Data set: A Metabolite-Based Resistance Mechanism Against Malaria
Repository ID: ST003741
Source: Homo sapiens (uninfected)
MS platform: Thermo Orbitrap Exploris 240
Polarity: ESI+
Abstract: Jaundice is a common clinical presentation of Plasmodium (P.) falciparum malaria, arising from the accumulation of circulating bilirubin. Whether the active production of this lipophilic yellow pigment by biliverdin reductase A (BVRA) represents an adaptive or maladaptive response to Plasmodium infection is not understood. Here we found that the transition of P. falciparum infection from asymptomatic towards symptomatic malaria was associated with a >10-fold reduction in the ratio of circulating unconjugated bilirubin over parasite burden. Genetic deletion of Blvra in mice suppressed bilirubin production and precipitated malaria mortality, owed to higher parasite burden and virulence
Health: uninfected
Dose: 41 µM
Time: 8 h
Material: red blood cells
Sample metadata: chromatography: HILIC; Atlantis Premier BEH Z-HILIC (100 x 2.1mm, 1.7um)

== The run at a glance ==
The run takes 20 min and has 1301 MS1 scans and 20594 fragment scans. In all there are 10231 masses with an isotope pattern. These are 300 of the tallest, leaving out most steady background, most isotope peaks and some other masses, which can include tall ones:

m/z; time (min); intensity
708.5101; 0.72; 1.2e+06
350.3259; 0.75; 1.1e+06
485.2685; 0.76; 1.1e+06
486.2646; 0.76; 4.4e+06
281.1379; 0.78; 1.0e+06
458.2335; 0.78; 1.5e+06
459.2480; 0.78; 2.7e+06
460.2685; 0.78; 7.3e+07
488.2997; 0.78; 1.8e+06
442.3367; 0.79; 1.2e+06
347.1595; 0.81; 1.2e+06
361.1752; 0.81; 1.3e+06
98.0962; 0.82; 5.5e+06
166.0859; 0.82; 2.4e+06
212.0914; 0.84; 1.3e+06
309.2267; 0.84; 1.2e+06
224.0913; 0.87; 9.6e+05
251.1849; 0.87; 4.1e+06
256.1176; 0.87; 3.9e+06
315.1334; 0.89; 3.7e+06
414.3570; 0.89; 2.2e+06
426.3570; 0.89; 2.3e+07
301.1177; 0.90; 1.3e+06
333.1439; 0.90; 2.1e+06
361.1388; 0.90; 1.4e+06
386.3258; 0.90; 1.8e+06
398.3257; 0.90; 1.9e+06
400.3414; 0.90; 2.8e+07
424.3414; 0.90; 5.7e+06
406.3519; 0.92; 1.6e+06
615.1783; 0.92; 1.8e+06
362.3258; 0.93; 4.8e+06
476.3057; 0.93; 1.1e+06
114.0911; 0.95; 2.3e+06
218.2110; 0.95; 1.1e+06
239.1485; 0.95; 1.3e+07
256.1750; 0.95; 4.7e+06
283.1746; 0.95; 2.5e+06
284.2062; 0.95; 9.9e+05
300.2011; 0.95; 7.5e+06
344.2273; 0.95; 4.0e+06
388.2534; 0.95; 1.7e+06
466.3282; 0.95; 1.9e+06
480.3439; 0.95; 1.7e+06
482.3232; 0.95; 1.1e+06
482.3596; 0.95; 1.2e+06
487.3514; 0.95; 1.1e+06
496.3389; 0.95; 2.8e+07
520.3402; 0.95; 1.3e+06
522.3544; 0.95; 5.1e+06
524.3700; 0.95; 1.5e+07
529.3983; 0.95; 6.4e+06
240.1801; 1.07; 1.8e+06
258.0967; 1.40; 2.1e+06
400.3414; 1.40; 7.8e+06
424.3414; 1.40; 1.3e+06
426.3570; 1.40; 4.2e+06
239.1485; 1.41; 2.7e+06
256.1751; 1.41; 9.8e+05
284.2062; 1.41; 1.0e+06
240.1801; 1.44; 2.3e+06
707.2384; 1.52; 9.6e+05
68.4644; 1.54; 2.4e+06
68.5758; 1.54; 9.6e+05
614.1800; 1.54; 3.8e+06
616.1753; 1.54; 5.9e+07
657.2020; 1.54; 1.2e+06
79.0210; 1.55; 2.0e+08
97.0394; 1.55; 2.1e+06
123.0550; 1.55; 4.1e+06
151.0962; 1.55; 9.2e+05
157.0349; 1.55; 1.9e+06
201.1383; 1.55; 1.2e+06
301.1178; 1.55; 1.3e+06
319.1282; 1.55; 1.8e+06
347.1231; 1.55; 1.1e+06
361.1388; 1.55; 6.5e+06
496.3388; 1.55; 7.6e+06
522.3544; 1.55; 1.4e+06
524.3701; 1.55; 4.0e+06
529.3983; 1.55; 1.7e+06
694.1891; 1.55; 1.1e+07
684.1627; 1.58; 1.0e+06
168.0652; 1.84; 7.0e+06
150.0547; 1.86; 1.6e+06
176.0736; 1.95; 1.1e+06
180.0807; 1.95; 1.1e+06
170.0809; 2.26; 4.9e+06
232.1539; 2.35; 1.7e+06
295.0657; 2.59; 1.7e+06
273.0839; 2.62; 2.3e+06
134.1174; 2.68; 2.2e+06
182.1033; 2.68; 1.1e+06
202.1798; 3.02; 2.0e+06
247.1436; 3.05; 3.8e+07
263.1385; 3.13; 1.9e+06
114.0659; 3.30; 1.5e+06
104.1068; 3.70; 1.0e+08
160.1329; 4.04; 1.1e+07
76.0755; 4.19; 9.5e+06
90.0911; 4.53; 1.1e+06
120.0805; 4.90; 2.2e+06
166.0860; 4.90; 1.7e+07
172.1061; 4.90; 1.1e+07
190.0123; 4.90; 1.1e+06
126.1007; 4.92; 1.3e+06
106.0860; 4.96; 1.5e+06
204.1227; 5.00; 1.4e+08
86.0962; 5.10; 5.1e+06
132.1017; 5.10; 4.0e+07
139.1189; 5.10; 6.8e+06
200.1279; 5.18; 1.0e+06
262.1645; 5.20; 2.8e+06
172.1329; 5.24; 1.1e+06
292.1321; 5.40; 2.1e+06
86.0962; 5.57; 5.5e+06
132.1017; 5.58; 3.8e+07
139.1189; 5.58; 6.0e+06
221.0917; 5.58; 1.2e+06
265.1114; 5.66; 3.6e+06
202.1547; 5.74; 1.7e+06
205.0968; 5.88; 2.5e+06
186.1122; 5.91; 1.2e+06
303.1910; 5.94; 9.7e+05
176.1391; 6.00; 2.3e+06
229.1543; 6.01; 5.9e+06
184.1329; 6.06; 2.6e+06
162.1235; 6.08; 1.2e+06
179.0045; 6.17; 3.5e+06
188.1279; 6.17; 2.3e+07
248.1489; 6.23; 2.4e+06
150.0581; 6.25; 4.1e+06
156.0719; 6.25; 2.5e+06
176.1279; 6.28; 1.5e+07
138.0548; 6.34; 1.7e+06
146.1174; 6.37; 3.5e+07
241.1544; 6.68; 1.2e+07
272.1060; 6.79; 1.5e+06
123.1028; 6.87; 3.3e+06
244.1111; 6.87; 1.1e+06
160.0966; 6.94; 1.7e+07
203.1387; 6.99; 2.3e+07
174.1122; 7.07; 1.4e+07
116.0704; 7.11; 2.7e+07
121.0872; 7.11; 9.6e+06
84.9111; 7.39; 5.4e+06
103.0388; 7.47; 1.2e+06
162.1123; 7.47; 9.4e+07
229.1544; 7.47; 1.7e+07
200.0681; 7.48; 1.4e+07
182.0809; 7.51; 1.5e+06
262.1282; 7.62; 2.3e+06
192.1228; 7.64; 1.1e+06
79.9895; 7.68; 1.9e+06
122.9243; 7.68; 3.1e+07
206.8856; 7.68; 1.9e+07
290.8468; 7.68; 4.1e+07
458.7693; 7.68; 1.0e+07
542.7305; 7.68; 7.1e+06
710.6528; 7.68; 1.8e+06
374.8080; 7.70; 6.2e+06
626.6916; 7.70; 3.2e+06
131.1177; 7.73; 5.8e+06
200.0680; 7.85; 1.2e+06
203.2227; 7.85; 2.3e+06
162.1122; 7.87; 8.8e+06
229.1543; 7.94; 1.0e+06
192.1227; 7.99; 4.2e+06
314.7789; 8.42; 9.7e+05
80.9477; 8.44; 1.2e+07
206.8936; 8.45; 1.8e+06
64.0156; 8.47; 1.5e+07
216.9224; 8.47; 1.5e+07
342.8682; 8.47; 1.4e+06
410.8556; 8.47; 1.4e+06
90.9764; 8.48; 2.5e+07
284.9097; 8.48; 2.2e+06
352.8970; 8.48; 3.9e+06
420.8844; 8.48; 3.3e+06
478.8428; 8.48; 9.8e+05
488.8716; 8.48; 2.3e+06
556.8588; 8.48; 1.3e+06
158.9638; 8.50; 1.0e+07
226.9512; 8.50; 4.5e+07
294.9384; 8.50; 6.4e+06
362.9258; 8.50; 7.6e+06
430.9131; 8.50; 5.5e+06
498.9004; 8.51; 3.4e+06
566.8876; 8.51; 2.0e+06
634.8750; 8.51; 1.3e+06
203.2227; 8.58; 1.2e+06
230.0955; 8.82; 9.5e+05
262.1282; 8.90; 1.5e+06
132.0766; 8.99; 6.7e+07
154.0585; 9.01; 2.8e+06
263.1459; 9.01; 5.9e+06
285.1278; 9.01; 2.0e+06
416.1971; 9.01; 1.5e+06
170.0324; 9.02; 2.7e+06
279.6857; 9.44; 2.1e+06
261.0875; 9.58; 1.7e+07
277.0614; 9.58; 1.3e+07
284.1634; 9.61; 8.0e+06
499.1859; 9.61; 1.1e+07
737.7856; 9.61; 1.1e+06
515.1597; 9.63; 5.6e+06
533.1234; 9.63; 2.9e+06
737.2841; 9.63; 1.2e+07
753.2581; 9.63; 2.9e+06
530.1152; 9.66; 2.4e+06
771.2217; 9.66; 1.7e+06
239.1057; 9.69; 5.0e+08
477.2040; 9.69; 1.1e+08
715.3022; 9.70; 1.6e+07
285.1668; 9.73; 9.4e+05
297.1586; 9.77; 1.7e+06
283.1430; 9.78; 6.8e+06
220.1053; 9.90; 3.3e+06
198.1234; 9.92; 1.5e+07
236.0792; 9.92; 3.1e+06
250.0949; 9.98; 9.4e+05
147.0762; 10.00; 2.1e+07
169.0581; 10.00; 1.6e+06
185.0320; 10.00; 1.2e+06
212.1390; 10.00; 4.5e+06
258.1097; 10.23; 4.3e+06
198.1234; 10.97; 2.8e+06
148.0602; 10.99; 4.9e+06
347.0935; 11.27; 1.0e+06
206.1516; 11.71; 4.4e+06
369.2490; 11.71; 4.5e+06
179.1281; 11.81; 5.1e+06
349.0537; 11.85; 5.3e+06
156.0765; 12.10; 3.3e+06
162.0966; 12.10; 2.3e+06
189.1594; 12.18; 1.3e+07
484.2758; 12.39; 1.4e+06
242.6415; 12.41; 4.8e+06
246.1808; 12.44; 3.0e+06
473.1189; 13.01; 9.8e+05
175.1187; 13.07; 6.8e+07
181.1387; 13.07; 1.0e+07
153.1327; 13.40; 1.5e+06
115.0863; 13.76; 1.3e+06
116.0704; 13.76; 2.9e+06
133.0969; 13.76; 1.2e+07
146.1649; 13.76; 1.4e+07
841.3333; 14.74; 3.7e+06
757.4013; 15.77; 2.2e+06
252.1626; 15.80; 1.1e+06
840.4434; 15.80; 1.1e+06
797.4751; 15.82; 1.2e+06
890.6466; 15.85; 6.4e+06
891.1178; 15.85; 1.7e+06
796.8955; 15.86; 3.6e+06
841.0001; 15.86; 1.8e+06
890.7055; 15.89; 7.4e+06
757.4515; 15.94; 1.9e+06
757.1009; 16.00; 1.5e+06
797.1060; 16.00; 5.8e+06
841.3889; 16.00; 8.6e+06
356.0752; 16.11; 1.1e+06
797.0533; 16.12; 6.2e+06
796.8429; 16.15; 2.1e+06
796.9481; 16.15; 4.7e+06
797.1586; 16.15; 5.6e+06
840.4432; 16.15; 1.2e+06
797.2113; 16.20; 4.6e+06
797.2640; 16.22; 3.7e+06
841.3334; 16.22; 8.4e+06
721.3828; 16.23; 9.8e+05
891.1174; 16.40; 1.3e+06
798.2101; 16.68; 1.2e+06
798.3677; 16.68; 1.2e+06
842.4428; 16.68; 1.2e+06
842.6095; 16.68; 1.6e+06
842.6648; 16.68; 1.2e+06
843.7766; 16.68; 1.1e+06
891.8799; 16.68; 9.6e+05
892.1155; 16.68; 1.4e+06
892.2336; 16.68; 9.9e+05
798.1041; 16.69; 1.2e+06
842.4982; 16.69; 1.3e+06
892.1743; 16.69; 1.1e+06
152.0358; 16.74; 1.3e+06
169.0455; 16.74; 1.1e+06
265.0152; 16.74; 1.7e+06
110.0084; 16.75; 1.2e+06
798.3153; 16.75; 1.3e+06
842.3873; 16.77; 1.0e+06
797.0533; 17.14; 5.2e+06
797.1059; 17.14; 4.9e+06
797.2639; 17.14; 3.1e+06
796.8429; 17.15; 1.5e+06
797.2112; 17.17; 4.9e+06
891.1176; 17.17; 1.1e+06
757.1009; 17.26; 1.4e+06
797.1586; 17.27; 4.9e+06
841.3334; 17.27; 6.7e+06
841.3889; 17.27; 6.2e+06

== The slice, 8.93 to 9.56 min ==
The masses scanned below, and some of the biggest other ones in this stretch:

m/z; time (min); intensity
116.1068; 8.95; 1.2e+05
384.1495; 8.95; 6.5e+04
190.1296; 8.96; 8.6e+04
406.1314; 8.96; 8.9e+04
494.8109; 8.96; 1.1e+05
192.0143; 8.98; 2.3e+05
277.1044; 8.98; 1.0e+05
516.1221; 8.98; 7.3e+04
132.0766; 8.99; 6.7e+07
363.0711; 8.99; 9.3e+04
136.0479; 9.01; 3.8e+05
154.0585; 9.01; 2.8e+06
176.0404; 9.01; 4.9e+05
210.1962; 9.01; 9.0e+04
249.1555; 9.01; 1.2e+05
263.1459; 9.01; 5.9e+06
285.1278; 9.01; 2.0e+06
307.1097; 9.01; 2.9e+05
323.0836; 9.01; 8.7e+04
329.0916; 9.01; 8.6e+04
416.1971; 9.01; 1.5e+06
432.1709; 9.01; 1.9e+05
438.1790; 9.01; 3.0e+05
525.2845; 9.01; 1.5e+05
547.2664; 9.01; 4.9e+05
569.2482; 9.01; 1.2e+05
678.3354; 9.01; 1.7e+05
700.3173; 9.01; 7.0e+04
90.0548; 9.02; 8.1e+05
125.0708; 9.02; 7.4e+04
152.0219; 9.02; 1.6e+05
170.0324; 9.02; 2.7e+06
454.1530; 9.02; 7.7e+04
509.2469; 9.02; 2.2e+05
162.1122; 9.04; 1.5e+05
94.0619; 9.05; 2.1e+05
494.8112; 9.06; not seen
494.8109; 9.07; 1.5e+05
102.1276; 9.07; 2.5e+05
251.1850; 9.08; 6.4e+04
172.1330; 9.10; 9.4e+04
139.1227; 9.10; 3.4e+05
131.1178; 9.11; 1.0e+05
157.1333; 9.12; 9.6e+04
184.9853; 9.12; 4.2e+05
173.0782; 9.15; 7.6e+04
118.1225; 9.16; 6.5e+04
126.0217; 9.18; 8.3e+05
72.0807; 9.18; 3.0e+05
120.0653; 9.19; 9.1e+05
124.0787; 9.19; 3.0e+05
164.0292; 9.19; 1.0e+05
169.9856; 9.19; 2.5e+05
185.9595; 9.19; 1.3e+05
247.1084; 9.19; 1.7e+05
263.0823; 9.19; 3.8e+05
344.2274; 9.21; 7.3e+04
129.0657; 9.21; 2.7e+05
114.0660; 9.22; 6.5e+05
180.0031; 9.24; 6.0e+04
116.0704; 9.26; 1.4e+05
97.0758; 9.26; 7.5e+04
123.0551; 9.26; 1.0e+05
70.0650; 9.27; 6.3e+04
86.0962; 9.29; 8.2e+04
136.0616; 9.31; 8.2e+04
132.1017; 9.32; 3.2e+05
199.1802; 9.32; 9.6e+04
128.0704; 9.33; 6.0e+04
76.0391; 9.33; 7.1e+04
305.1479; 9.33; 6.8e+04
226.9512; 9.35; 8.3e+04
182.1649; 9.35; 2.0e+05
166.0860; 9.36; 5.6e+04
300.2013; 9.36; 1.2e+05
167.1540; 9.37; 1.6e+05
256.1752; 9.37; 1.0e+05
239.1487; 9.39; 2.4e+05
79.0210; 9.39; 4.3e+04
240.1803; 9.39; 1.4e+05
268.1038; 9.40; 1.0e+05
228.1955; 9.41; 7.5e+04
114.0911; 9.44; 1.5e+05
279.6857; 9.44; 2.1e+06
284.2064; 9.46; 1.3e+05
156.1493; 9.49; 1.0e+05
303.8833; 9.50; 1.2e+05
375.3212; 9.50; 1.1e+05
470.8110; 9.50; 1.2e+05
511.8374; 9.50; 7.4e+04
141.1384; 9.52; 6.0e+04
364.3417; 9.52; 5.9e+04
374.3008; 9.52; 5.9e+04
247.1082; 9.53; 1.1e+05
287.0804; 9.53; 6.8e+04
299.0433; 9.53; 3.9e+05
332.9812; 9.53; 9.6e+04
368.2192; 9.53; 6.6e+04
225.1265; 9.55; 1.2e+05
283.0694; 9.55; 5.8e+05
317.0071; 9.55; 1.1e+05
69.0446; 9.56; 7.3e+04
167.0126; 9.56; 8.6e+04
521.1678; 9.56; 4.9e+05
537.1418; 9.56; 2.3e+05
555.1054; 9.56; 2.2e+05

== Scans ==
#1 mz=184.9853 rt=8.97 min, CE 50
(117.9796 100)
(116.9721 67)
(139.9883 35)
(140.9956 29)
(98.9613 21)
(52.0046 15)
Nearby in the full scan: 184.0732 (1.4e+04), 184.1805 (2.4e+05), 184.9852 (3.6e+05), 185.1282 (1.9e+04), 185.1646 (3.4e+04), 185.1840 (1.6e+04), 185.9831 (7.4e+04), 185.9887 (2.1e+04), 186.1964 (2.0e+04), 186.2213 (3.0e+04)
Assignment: Reads as inorganic or metal-containing ion. Estimated probability 0.80.

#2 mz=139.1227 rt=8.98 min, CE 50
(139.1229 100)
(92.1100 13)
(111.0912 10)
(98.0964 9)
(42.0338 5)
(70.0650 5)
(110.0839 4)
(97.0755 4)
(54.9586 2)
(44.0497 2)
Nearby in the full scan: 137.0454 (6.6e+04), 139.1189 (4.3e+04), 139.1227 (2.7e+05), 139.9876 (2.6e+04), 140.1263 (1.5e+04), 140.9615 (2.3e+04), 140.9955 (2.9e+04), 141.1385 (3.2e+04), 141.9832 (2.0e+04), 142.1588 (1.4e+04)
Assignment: Composition C8H15N2+; not identified further. Estimated probability 1.00.
Annotated peaks:
42.0338 C2H4N+ loss of C6H11N
44.0497 C2H6N+ loss of C6H9N
70.0650 C4H8N+ loss of C4H7N
97.0755 C5H9N2+ loss of C3H6
98.0964 C6H12N+ loss of C2H3N
111.0912 C6H11N2+ loss of C2H4
139.1229 C8H15N2+ (precursor)

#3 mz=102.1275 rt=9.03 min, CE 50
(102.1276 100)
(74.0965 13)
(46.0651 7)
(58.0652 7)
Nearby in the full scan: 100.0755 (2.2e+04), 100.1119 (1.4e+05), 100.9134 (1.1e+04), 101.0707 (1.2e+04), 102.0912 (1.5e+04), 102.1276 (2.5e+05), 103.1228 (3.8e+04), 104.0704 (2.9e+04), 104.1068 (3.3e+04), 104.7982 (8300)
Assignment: Likely Triethylamine, CCN(CC)CC (C6H15N, [M+H]+). Estimated probability 0.71. Likely class: Organonitrogen compounds.
Annotated peaks:
46.0651 C2H8N+ loss of C4H8
58.0652 C3H8N+ loss of C3H8
74.0965 C4H12N+ loss of C2H4
102.1276 C6H16N+ (precursor)
Possible structures for C6H15N [M+H]+ (probability):
Triethylamine, CCN(CC)CC: 0.71
something else: 0.29

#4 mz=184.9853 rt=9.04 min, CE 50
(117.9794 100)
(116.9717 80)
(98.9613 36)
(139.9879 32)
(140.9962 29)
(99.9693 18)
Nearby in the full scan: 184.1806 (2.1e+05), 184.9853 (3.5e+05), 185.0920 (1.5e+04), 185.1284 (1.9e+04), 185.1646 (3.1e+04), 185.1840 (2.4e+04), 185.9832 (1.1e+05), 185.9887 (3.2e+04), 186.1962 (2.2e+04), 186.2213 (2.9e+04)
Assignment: Reads as inorganic or metal-containing ion. Estimated probability 0.80.

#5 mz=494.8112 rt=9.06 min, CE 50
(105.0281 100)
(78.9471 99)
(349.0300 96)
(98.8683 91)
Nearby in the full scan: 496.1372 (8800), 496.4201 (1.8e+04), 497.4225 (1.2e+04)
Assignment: Reads as inorganic or metal-containing ion. A better scan would help confirm this. Estimated probability 0.78.

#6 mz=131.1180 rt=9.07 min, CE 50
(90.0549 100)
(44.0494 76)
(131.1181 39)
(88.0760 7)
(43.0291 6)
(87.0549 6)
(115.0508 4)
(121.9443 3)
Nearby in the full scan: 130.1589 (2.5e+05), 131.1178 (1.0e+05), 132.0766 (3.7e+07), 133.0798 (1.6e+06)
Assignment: Composition C6H15N2O+; not identified further.

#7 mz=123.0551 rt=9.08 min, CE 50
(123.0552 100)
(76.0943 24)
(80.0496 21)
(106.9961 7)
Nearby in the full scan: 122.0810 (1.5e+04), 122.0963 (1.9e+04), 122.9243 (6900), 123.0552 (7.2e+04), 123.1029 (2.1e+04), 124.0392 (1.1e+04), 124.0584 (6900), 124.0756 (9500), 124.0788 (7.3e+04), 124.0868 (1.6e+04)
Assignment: Best ion formula, uncertain: C6H7N2O+.

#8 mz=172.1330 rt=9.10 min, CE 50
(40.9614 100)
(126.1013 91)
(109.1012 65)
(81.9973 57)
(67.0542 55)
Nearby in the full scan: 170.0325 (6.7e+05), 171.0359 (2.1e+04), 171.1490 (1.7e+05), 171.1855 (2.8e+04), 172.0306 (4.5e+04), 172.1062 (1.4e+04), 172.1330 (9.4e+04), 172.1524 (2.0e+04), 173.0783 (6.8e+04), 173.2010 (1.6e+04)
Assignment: Composition C9H18NO2+; not identified further. Much of the strong signal is not assigned to this ion.

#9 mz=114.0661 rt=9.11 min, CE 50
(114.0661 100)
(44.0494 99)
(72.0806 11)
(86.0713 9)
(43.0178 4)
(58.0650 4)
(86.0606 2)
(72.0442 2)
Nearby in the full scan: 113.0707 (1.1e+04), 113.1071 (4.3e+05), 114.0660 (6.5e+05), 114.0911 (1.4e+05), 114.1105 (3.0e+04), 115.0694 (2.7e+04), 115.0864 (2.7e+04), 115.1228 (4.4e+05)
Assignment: Likely Creatinine, CN1CC(=O)NC1=N (C4H7N3O, [M+H]+). Estimated probability 0.87. Likely class: Carboxylic acids and derivatives.
Annotated peaks:
43.0178 C2H3O+ loss of C2H5N3
44.0494 C2H6N+ loss of C2H2N2O
86.0713 C3H8N3+ loss of CO
114.0661 C4H8N3O+ (precursor)
Possible structures for C4H7N3O [M+H]+ (probability):
Creatinine, CN1CC(=O)NC1=N: 0.87
something else: 0.13

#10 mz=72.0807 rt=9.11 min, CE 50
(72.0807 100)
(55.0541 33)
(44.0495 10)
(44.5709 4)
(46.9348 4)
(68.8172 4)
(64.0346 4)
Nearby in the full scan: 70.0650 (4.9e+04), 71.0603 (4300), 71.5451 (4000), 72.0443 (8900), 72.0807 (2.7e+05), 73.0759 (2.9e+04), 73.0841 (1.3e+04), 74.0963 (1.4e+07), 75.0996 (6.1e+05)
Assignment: C4H10N+; most likely C4H9N as [M+H]+. No structure assigned. Estimated probability 0.78.
Annotated peaks:
44.0495 C2H6N+ loss of C2H4
55.0541 C4H7+ loss of NH3
72.0807 C4H10N+ (precursor)

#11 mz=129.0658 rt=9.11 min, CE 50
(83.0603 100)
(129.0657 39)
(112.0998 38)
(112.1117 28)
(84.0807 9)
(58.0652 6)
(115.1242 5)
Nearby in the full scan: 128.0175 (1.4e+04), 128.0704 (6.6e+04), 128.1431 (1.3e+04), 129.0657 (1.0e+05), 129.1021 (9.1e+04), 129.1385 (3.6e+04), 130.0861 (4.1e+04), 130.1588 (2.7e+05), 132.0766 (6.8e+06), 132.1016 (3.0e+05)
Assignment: C5H9N2O2+; most likely C5H8N2O2 as [M+H]+. No structure assigned. Estimated probability 0.80. Likely class: Carboxylic acids and derivatives. A better scan would help confirm this. The spectrum may be mixed.
Annotated peaks:
58.0652 C3H8N+ loss of C2HNO2
83.0603 C4H7N2+ loss of CH2O2
129.0657 C5H9N2O2+ (precursor)

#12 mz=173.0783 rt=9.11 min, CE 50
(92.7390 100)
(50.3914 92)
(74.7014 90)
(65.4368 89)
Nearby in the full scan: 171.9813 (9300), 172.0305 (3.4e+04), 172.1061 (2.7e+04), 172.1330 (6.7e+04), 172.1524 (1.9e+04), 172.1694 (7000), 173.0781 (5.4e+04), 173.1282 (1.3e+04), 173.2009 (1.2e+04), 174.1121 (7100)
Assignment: Best ion formula, uncertain: C6H14NaO4+. Another ion of the same compound would help confirm this. Much of the strong signal is not assigned to this ion.

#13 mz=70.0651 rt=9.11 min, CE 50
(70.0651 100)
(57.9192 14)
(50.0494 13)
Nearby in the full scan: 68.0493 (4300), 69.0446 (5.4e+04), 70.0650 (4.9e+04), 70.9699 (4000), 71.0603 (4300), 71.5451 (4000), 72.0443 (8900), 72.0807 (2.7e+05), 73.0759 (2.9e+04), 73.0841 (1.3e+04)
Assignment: Composition C4H8N+; not identified further. May be an in-source fragment.

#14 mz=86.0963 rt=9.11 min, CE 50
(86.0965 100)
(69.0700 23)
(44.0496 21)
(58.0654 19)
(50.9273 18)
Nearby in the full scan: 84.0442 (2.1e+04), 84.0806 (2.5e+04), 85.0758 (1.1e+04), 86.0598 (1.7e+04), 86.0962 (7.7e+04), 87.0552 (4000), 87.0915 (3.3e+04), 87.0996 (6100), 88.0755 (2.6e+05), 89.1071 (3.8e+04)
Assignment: C5H12N+; most likely C5H11N as [M+H]+. No structure assigned. Estimated probability 0.80.
Annotated peaks:
44.0496 C2H6N+ loss of C3H6
58.0654 C3H8N+ loss of C2H4
69.0700 C5H9+ loss of NH3
86.0965 C5H12N+ (precursor)
Possible structures for C5H11N [M+H]+ (probability):
2-ethyl-3-methylaziridine, CCC1NC1C: 0.22
Piperidine, C1CCNCC1: 0.11
3-methylbut-3-en-2-amine, C=C(C)C(C)N: 0.09
something else: 0.58

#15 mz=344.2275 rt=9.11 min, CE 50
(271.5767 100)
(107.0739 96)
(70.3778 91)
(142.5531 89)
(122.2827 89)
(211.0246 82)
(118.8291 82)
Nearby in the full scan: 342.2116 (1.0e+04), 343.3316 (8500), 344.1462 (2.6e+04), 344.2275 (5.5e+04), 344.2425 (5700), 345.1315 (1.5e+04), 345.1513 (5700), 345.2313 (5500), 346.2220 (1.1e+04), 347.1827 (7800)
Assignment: Best ion formula, uncertain: C14H34NO8+. A better scan would help confirm this. Much of the strong signal is not assigned to this ion.

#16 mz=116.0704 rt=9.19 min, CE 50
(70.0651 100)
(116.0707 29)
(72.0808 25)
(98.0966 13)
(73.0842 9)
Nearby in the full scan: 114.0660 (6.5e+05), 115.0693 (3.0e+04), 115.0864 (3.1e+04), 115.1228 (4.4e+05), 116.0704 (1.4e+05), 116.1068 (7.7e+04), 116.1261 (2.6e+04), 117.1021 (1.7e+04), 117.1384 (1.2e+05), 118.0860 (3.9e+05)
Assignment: [M+H]+ of C5H9NO2; probably Proline, O=C(O)C1CCCN1 or a near isomer. Estimated probability 0.83. Likely class: Carboxylic acids and derivatives.
Annotated peaks:
70.0651 C4H8N+ loss of CH2O2
72.0808 C4H10N+ loss of CO2
116.0707 C5H10NO2+ (precursor)
Possible structures for C5H9NO2 [M+H]+ (probability):
Proline, O=C(O)C1CCCN1: 0.47
something else: 0.53

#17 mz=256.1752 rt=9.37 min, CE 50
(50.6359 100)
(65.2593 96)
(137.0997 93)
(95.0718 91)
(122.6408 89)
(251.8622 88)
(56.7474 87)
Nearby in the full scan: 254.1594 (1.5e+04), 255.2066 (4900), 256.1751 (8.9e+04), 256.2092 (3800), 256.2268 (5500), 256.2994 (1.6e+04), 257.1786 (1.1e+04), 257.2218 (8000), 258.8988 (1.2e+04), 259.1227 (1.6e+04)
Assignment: Composition C10H26NO6+; not identified further. Another ion of the same compound would help confirm this. Much of the strong signal is not assigned to this ion.

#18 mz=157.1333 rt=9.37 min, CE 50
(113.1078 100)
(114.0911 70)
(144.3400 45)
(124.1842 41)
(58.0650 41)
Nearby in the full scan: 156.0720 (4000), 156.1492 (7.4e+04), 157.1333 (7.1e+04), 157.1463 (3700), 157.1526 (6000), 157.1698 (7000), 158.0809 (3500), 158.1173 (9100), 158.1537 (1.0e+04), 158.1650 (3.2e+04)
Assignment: C8H17N2O+; most likely C8H16N2O as [M+H]+. No structure assigned. Estimated probability 0.91.
Annotated peaks:
58.0650 C3H8N+ loss of C5H9NO
113.1078 C6H13N2+ loss of C2H4O
114.0911 C6H12NO+ loss of C2H5N
Possible structures for C8H16N2O [M+H]+ (probability):
C[N+]1([O-])CC2CNCC(C2)C1 (in silico): 0.10
something else: 0.90

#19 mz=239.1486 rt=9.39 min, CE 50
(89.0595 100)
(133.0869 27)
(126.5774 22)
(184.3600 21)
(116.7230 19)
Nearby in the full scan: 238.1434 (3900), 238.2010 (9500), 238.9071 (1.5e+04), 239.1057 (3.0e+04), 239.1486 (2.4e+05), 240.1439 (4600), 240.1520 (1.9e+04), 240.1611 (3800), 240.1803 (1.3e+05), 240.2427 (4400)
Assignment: Composition C10H23O6+; not identified further. A better scan would help confirm this. Estimated probability 0.96.
Annotated peaks:
89.0595 C4H9O2+
Possible structures for C10H22O6 [M+H]+ (probability):
pentaethylene glycol, OCCOCCOCCOCCOCCO: 0.42
something else: 0.58

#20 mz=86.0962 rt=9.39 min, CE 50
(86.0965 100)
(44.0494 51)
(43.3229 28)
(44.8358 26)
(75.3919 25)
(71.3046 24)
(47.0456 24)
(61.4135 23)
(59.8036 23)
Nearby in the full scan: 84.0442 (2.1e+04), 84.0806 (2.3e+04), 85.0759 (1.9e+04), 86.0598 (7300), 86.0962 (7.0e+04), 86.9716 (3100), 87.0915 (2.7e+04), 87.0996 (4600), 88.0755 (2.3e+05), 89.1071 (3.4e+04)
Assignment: Composition C5H12N+; not identified further. A better scan would help confirm this. Much of the strong signal is not assigned to this ion.

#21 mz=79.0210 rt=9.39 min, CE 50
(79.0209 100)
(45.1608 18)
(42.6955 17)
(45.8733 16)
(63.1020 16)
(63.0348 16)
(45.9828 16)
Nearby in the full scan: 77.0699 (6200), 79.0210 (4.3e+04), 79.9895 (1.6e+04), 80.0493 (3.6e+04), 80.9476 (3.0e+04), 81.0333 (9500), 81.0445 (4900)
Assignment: Composition C2H7OS+; not identified further. A better scan would help confirm this.

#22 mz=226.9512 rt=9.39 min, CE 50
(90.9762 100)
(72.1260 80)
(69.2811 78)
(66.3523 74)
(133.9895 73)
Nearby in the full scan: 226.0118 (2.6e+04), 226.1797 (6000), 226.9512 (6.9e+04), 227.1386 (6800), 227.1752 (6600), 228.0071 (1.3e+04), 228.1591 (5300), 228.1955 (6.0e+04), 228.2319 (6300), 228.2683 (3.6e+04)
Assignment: Reads as salt cluster ion. A better scan would help confirm this. Estimated probability 0.95.

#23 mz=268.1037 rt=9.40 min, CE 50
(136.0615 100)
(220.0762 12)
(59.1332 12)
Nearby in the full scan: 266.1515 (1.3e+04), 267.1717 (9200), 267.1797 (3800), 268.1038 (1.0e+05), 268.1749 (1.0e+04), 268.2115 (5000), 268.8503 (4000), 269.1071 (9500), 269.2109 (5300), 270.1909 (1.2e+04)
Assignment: Composition C10H14N5O4+; not identified further. A better scan would help confirm this. Estimated probability 0.97.
Annotated peaks:
136.0615 C5H6N5+
Possible structures for C10H13N5O4 [M+H]+ (probability):
2-(hydroxymethyl)-5-(2-imino-1H-purin-9-yl)oxolane-3,4-diol, N=c1nc2c(c[nH]1)ncn2C1OC(CO)C(O)C1O: 0.14
Adenosine, Nc1ncnc2c1ncn2C1OC(CO)C(O)C1O: 0.05
2-(6-aminopurin-9-yl)oxane-3,4,5-triol, Nc1ncnc2c1ncn2C1OCC(O)C(O)C1O: 0.04
something else: 0.77

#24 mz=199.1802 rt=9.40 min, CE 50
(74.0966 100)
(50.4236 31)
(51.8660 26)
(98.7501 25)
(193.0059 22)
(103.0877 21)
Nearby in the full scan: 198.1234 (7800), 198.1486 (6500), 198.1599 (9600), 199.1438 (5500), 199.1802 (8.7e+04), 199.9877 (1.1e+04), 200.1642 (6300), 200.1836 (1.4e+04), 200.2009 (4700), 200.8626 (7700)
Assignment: C11H23N2O+; most likely C11H22N2O as [M+H]+. No structure assigned.

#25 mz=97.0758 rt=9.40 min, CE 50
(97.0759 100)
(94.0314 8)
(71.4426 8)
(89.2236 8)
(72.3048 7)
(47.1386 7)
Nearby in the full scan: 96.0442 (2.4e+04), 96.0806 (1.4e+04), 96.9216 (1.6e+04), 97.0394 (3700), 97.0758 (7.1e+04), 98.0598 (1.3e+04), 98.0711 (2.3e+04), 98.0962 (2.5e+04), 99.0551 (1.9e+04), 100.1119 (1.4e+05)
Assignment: Composition C5H9N2+; not identified further. A better scan would help confirm this.

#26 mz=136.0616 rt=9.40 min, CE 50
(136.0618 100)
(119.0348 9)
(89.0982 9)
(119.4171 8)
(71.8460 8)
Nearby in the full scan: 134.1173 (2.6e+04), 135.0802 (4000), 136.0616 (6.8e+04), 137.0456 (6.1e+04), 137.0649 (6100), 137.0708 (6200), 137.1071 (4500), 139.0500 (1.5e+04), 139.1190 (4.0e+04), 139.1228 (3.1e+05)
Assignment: Composition C5H6N5+; not identified further. A better scan would help confirm this.

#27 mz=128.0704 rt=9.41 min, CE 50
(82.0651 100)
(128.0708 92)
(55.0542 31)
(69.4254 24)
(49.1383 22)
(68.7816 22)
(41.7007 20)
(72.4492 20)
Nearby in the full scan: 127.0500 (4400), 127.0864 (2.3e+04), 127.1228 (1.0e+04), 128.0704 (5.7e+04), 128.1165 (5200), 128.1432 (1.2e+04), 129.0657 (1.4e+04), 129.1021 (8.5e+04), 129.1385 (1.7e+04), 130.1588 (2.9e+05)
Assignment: Composition C6H10NO2+; not identified further. Estimated probability 1.00.
Annotated peaks:
55.0542 C4H7+ loss of C2H3NO2
82.0651 C5H8N+ loss of CH2O2
128.0708 C6H10NO2+ (precursor)
Possible structures (probability):
O=C(O)C1=NCCCC1 as [M+H]+: 0.31
Isoguvacine, O=C(O)C1=CCNCC1 as [M+H]+: 0.07
O=C(O)C1CCC(O)CN1 as [M+H-H2O]+: 0.04
4-Methylene-proline, C=C1CNC(C(=O)O)C1 as [M+H]+: 0.04
something else: 0.54

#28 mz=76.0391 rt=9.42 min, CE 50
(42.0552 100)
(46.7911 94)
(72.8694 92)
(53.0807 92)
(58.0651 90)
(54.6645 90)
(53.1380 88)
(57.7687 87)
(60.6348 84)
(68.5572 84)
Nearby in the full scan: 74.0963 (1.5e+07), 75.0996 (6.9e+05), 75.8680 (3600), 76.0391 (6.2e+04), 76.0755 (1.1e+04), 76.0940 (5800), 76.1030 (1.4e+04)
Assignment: Best ion formula, uncertain: C2H6NO2+. Much of the strong signal is not assigned to this ion.

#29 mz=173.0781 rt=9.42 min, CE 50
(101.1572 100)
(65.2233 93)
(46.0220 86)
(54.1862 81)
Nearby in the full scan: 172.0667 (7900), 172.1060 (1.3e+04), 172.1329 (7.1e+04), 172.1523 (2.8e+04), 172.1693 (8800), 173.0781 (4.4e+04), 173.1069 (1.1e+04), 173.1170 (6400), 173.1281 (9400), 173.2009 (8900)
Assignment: Composition C6H14NaO4+; not identified further. Another ion of the same compound would help confirm this. Much of the strong signal is not assigned to this ion.

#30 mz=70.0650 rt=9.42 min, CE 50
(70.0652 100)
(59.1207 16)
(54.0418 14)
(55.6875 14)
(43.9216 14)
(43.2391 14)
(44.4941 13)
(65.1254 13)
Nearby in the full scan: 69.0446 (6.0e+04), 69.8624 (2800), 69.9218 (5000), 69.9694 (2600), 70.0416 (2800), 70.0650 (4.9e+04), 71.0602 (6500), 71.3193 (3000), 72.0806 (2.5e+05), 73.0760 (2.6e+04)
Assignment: Composition C4H8N+; not identified further. May be an in-source fragment.

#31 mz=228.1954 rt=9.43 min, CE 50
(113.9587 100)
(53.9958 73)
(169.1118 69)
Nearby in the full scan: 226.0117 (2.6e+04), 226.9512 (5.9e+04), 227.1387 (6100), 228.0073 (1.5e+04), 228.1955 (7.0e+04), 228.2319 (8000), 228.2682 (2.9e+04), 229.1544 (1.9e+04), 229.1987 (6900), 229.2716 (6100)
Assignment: Best ion formula, uncertain: C13H26NO2+. Much of the strong signal is not assigned to this ion.

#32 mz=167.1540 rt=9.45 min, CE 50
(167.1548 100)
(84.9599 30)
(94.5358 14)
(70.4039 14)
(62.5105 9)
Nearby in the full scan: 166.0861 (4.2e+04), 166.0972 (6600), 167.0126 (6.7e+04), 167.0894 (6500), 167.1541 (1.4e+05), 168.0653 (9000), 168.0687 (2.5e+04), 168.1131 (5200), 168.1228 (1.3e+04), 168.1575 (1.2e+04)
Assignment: Composition C10H19N2+; not identified further. Another ion of the same compound would help confirm this.

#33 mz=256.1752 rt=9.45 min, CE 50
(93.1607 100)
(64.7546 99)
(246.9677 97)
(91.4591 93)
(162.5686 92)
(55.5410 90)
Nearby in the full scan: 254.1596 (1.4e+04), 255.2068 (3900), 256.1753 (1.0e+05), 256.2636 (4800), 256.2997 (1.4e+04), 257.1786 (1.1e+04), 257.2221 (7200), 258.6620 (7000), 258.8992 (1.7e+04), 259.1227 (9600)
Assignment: Best ion formula, uncertain: C10H26NO6+. Another ion of the same compound would help confirm this. Much of the strong signal is not assigned to this ion.

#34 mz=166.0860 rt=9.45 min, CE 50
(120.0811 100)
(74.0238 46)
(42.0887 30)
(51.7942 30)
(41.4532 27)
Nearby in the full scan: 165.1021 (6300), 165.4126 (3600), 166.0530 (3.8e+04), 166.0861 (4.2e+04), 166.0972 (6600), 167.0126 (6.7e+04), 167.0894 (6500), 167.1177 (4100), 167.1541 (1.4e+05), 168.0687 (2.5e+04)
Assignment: C9H12NO2+; most likely C9H11NO2 as [M+H]+. No structure assigned. A better scan would help confirm this. Estimated probability 0.80. The spectrum may be mixed.
Annotated peaks:
74.0238 C2H4NO2+ loss of C7H8
120.0811 C8H10N+ loss of CH2O2
Possible structures for C9H11NO2 [M+H]+ (probability):
Phenylalanine, NC(Cc1ccccc1)C(=O)O: 0.13
something else: 0.87

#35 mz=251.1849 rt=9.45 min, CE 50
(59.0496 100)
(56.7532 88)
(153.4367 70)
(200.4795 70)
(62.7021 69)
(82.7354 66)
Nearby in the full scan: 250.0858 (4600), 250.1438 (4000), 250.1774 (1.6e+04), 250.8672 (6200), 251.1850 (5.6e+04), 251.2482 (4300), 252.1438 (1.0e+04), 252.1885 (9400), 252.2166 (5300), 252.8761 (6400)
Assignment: Composition C12H27O5+; not identified further. A better scan would help confirm this. Much of the strong signal is not assigned to this ion.

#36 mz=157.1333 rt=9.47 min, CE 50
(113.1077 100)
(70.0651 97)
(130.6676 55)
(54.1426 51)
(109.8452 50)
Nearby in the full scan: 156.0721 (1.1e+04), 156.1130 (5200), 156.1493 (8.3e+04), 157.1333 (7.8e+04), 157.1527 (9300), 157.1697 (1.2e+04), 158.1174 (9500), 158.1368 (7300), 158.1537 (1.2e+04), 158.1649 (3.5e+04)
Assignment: C8H17N2O+; most likely C8H16N2O as [M+H]+. No structure assigned. Estimated probability 0.79.
Annotated peaks:
70.0651 C4H8N+ loss of C4H9NO
113.1077 C6H13N2+ loss of C2H4O

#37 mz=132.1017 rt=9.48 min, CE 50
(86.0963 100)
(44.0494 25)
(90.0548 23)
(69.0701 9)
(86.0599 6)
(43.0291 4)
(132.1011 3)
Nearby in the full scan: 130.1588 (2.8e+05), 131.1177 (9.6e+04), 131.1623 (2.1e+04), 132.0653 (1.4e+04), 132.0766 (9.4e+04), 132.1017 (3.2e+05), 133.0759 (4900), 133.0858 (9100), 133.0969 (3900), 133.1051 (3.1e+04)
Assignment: [M+H]+ of C6H13NO2; probably Leucine, CC(C)CC(N)C(=O)O or a near isomer. Estimated probability 0.81. Likely class: Carboxylic acids and derivatives.
Annotated peaks:
44.0494 C2H6N+ loss of C4H8O2
69.0701 C5H9+ loss of CH5NO2
86.0599 C4H8NO+ loss of C2H6O
86.0963 C5H12N+ loss of CH2O2
90.0548 C3H8NO2+ loss of C3H6
132.1011 C6H14NO2+ (precursor)

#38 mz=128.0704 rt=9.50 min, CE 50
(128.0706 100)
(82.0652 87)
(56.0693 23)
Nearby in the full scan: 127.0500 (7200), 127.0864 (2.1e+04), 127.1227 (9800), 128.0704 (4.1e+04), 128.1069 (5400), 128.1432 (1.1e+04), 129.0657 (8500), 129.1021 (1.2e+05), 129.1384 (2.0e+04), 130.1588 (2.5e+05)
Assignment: Composition C6H10NO2+; not identified further. A better scan would help confirm this. Estimated probability 0.98.
Annotated peaks:
82.0652 C5H8N+ loss of CH2O2
128.0706 C6H10NO2+ (precursor)
Possible structures (probability):
O=C(O)C1=NCCCC1 as [M+H]+: 0.28
Isoguvacine, O=C(O)C1=CCNCC1 as [M+H]+: 0.06
O=C(O)C1CCC(O)CN1 as [M+H-H2O]+: 0.04
4-Methylene-proline, C=C1CNC(C(=O)O)C1 as [M+H]+: 0.04
something else: 0.58

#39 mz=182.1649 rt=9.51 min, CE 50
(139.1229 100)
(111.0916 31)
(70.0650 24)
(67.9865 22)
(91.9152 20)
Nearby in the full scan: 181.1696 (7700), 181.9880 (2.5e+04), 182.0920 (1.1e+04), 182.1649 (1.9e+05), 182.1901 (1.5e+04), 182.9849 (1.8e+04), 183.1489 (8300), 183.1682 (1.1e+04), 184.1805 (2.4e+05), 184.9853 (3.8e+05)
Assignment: C10H20N3+; most likely C10H19N3 as [M+H]+. No structure assigned. Estimated probability 0.85.
Annotated peaks:
70.0650 C4H8N+
111.0916 C6H11N2+ loss of C4H9N
139.1229 C8H15N2+ loss of C2H5N

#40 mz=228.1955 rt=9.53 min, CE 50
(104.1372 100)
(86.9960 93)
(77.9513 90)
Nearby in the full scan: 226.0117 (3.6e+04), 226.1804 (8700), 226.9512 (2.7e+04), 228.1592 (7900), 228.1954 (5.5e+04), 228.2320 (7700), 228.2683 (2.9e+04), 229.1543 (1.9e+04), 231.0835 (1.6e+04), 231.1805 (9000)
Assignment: Composition C13H26NO2+; not identified further. Much of the strong signal is not assigned to this ion.

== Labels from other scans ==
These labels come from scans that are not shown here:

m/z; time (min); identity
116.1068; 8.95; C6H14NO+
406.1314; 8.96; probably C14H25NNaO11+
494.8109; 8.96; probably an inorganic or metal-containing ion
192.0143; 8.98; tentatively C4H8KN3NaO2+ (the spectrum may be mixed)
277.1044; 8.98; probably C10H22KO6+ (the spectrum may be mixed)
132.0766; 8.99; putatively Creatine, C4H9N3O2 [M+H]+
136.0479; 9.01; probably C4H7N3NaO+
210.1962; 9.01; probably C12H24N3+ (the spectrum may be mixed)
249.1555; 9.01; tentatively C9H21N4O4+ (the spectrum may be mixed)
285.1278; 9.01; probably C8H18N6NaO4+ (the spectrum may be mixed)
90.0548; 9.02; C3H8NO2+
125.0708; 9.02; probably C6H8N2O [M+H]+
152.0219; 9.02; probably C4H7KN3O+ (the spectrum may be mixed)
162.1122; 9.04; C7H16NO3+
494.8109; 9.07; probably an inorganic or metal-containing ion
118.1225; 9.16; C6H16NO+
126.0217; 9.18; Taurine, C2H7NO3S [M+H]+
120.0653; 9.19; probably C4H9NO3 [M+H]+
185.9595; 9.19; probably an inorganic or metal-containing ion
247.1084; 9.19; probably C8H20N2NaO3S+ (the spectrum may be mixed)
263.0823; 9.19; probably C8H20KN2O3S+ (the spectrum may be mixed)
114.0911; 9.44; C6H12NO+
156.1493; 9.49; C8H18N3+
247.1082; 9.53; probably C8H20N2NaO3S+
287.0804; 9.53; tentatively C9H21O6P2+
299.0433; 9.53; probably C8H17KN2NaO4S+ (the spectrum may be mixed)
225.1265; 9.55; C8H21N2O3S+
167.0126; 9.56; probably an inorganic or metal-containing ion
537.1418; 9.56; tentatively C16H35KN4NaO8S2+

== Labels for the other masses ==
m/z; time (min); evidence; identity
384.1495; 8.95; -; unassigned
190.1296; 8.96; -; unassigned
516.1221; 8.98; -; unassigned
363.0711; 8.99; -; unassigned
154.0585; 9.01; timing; probably [M+Na]+ of the molecule that gives 132.0766 (putatively Creatine)
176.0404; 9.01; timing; probably [M+2Na-H]+ of the molecule that gives 132.0766 (putatively Creatine)
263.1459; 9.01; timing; probably [2M+H]+ of the molecule that gives 132.0766 (putatively Creatine)
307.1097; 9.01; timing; probably [M+2Na-H]+ of the molecule that gives 285.1278 (C8H18N6O4)
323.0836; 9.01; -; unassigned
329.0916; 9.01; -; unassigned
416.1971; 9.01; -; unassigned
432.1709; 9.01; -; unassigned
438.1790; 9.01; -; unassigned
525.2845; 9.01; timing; probably [2M+H]+ of the molecule that gives 285.1278 (C8H18N6O4)
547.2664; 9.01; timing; probably [2M+Na]+ of the molecule that gives 285.1278 (C8H18N6O4)
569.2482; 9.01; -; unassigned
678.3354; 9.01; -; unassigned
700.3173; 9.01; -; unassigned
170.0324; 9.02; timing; probably [M+K]+ of the molecule that gives 132.0766 (putatively Creatine)
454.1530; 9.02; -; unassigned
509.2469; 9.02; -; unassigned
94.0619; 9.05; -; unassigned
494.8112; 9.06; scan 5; probably an inorganic or metal-containing ion (not in the survey scan, so doubtful)
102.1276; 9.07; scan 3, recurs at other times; likely Triethylamine, C6H15N [M+H]+, usually a lab contaminant (perhaps background, or a peak's tail)
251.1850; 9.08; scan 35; probably C12H27O5+ (the spectrum may be mixed)
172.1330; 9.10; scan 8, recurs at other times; probably C9H18NO2+ (the spectrum may be mixed) (perhaps background, or a peak's tail)
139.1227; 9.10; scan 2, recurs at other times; C8H15N2+ (perhaps background, or a peak's tail)
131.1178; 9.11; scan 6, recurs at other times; probably C6H15N2O+ (perhaps background, or a peak's tail)
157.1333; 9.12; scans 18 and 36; probably C8H16N2O [M+H]+
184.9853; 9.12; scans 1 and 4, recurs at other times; probably an inorganic or metal-containing ion (perhaps background, or a peak's tail)
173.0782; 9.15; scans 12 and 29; tentatively C6H14NaO4+ (the spectrum may be mixed)
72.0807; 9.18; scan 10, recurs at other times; probably C4H9N [M+H]+ (perhaps background, or a peak's tail)
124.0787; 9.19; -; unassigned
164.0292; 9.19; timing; probably [M+2Na-H]+ of the molecule that gives 120.0653 (C4H9NO3)
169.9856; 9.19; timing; probably [M+2Na-H]+ of the molecule that gives 126.0217 (Taurine)
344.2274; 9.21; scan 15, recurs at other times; tentatively C14H34NO8+ (the spectrum may be mixed) (perhaps background, or a peak's tail)
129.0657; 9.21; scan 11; probably C5H8N2O2 [M+H]+ (the spectrum may be mixed)
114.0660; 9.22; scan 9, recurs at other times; likely Creatinine, C4H7N3O [M+H]+ (perhaps background, or a peak's tail)
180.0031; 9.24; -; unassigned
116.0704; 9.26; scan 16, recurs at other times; likely Proline or an isomer, C5H9NO2 [M+H]+ (perhaps background, or a peak's tail)
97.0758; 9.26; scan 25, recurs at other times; probably C5H9N2+ (perhaps background, or a peak's tail)
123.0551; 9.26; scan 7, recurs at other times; tentatively C6H7N2O+ (perhaps background, or a peak's tail)
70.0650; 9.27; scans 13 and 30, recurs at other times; probably C4H8N+ (perhaps background, or a peak's tail)
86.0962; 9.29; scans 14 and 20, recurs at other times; probably C5H11N [M+H]+ (perhaps background, or a peak's tail)
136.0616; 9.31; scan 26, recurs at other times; probably C5H6N5+ (perhaps background, or a peak's tail)
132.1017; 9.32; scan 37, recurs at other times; likely Leucine or an isomer, C6H13NO2 [M+H]+ (perhaps background, or a peak's tail)
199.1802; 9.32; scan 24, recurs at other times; probably C11H22N2O [M+H]+ (perhaps background, or a peak's tail)
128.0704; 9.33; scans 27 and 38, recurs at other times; C6H10NO2+ (perhaps background, or a peak's tail)
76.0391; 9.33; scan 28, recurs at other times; tentatively C2H6NO2+ (the spectrum may be mixed) (perhaps background, or a peak's tail)
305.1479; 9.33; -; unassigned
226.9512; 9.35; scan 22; probably a salt cluster ion
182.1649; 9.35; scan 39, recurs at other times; probably C10H19N3 [M+H]+ (perhaps background, or a peak's tail)
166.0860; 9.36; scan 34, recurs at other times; probably C9H11NO2 [M+H]+ (the spectrum may be mixed) (perhaps background, or a peak's tail)
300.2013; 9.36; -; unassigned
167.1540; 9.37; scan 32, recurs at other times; probably C10H19N2+ (perhaps background, or a peak's tail)
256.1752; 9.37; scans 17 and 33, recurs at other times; probably C10H26NO6+ (the spectrum may be mixed) (perhaps background, or a peak's tail)
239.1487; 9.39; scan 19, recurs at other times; probably C10H23O6+ (perhaps background, or a peak's tail)
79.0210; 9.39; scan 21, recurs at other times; probably C2H7OS+ (perhaps background, or a peak's tail)
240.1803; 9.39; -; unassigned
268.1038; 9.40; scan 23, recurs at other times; probably C10H14N5O4+ (perhaps background, or a peak's tail)
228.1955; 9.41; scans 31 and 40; tentatively C13H26NO2+ (the spectrum may be mixed)
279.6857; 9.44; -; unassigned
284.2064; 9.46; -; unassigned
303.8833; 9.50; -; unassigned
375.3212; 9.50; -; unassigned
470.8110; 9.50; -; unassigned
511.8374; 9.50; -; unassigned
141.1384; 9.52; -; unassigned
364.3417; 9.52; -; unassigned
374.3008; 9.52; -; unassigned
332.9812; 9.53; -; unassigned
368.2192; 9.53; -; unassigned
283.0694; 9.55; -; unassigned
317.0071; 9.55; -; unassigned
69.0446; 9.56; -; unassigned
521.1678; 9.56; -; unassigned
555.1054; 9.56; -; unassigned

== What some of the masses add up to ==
- At 8.99 min, 5 masses probably come from one molecule, putatively Creatine (C4H9N3O2): 132.0766 [M+H]+, 154.0585 [M+Na]+, 170.0324 [M+K]+, 176.0404 [M+2Na-H]+ and 263.1459 [2M+H]+.
- At 9.01 min, 4 masses probably come from one molecule, C8H18N6O4: 285.1278 [M+Na]+, 307.1097 [M+2Na-H]+, 525.2845 [2M+H]+ and 547.2664 [2M+Na]+.
- At 9.18 min, 2 masses probably come from one molecule, Taurine (C2H7NO3S): 126.0217 [M+H]+ and 169.9856 [M+2Na-H]+.
- At 9.19 min, 2 masses probably come from one molecule, C4H9NO3: 120.0653 [M+H]+ and 164.0292 [M+2Na-H]+.